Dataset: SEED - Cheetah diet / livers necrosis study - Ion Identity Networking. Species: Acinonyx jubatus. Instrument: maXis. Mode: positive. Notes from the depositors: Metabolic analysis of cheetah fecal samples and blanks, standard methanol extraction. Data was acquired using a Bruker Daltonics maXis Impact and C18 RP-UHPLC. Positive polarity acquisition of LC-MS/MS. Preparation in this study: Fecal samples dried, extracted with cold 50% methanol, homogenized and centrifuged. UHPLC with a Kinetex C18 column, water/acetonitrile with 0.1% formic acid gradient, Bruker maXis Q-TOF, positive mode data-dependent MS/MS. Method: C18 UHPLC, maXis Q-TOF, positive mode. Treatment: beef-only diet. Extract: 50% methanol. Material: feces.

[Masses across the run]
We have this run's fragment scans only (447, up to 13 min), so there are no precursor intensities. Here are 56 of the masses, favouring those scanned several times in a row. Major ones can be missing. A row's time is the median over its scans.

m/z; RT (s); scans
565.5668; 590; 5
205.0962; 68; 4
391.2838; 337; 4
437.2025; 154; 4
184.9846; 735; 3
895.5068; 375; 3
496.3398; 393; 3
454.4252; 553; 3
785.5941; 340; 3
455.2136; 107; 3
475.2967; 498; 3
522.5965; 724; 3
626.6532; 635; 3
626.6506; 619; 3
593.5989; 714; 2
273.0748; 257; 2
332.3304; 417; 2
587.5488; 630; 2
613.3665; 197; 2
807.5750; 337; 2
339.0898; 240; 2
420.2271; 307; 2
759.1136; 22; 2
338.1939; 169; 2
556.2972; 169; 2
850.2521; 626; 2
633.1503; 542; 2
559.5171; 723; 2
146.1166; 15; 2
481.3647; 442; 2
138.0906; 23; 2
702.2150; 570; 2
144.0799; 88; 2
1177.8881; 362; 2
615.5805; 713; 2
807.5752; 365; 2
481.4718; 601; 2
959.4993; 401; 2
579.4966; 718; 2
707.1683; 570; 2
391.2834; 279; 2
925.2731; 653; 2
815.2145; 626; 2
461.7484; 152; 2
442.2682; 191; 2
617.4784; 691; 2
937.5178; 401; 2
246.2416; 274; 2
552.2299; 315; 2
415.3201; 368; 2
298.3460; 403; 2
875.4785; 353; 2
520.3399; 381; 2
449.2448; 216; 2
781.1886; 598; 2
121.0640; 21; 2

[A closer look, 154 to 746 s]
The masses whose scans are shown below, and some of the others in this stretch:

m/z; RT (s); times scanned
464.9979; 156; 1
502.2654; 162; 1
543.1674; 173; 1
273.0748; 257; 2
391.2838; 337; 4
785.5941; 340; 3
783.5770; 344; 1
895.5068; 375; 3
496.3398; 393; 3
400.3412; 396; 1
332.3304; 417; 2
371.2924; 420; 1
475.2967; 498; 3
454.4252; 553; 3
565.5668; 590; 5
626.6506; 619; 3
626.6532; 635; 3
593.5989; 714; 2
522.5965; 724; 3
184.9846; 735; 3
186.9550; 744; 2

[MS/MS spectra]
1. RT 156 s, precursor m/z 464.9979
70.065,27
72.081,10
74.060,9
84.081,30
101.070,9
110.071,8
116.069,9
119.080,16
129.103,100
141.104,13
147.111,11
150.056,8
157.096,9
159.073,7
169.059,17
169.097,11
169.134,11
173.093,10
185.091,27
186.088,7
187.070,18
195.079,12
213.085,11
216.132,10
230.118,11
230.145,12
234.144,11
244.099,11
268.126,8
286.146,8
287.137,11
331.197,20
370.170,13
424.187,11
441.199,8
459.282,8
Fragments with one fitting formula: 169.134 C9H17N2O+, 147.111 C6H15N2O2+, 119.080 C4H11N2O2+, 101.070 C4H9N2O+, 84.081 C5H10N+, 74.060 C3H8NO+, 72.081 C4H10N+, 70.065 C4H8N+. No formula scored well. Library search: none.

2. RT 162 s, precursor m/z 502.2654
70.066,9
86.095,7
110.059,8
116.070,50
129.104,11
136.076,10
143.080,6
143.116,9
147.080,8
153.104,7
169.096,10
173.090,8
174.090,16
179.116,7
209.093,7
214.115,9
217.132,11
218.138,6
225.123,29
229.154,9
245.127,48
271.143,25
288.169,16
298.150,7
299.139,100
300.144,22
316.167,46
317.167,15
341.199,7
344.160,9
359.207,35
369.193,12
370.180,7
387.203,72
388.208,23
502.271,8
Best ion formula, uncertain: C25H36N5O6+. Estimated probability 0.65.
Peak formulas, by exact mass:
  m/z 70.066 C4H8N+
  m/z 110.059 C6H8NO+
  m/z 116.070 C5H10NO2+
  m/z 147.080 C10H11O+
  m/z 169.096 C8H13N2O2+
  m/z 173.090 C7H13N2O3+
  m/z 174.090 C11H12NO+
  m/z 217.132 C13H17N2O+
  m/z 225.123 C11H17N2O3+
  m/z 229.154 C11H21N2O3+
  m/z 245.127 C14H17N2O2+
  m/z 271.143 C16H19N2O2+
  m/z 288.169 C16H22N3O2+
  m/z 298.150 C12H20N5O4+
  m/z 299.139 C17H19N2O3+
  m/z 316.167 C22H22NO+
  m/z 317.167 C12H23N5O5+•
  m/z 341.199 C24H25N2+
  m/z 344.160 C18H22N3O4+
  m/z 359.207 C19H27N4O3+

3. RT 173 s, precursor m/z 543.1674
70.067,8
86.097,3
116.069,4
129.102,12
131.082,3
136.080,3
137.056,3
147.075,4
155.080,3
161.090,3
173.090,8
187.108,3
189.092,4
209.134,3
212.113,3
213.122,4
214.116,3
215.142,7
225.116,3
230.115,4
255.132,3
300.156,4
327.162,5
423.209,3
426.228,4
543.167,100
Fragments with one fitting formula: 173.090 C7H13N2O3+, 161.090 C6H13N2O3+, 116.069 C5H10NO2+. No formula scored well. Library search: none.

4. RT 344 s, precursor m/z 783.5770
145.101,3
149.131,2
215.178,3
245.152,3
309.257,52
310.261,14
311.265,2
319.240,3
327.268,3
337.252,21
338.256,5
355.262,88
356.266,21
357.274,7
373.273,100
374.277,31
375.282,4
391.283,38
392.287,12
Tentatively CC(CCC(=O)O)C1CCC2C3C(O)CC4CC(OC(=O)CCC(C)C5CCC6C7C(O)CC8CC(O)CCC8(C)C7CC(O)C56C)CCC4(C)C3CCC12C or a related isomer (C48H78O8, [M+H]+). This scan alone may not settle the call. Estimated probability 0.50.
Peak formulas, by exact mass:
  m/z 309.257 C23H33+
  m/z 337.252 C24H33O+
  m/z 355.262 C24H35O2+
  m/z 373.273 C24H37O3+
  m/z 391.283 C24H39O4+
Possible structures for C48H78O8 [M+H]+ (probability):
  0.27 CC(CCC(=O)O)C1CCC2C3C(O)CC4CC(OC(=O)CCC(C)C5CCC6C7C(O)CC8CC(O)CCC8(C)C7CC(O)C56C)CCC4(C)C3CCC12C
  0.07 CC(CCC(=O)OC1CCC2(C)C(C1)CC(O)C1C2CC(O)C2(C)C(C(C)CCC(=O)O)CCC12)C1CCC2C3CCC4CC(O)CCC4(C)C3CC(O)C12C
  0.05 CC(CCC(=O)OC1CCC2(C)C(C1)CC(O)C1C2CC(O)C2(C)C(C(C)CCC(=O)O)CCC12)C1CCC2C3C(O)CC4CC(O)CCC4(C)C3CCC12C
  0.61 none of these

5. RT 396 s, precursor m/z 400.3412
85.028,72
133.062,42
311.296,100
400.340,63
Best ion formula, uncertain: C23H46NO4+.

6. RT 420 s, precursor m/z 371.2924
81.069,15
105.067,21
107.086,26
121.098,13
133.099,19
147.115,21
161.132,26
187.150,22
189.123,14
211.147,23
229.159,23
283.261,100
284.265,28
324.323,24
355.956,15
Fragments with one fitting formula: 161.132 C12H17+, 107.086 C8H11+, 81.069 C6H9+. Ranked ion formulas (unconfirmed): C25H39O2+ 0.39. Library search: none.

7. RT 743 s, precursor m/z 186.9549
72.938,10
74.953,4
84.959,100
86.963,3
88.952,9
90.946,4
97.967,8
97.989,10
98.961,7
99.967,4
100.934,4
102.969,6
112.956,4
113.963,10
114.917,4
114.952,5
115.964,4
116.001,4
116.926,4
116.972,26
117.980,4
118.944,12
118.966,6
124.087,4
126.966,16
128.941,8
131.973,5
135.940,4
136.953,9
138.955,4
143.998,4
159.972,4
Likely inorganic or metal-containing ion. Estimated probability 0.80.

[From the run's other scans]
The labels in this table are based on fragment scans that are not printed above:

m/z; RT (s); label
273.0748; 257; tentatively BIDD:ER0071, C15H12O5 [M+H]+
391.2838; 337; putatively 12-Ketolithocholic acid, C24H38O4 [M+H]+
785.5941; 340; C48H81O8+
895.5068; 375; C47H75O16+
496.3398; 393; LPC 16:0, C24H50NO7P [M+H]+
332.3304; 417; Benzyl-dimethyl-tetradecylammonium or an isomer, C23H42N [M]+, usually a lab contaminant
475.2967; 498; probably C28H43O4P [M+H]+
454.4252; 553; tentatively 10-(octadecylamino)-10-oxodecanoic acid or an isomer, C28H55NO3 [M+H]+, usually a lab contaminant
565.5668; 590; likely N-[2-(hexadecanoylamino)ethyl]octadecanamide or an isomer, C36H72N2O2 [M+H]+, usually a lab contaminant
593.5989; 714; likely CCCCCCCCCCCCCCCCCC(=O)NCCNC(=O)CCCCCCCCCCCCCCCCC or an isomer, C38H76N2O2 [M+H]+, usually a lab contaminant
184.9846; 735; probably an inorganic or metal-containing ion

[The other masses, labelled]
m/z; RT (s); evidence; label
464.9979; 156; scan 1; unknown
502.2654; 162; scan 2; tentatively C25H36N5O6+
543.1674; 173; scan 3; unknown
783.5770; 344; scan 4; tentatively CC(CCC(=O)O)C1CCC2C3C(O)CC4CC(OC(=O)CCC(C)C5CCC6C7C(O)CC8CC(O)CCC8(C)C7CC(O)C56C)CCC4(C)C3CCC12C or an isomer, C48H78O8 [M+H]+
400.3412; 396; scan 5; tentatively C23H46NO4+
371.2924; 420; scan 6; unknown
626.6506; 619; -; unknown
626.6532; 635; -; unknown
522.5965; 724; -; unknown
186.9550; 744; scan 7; probably an inorganic or metal-containing ion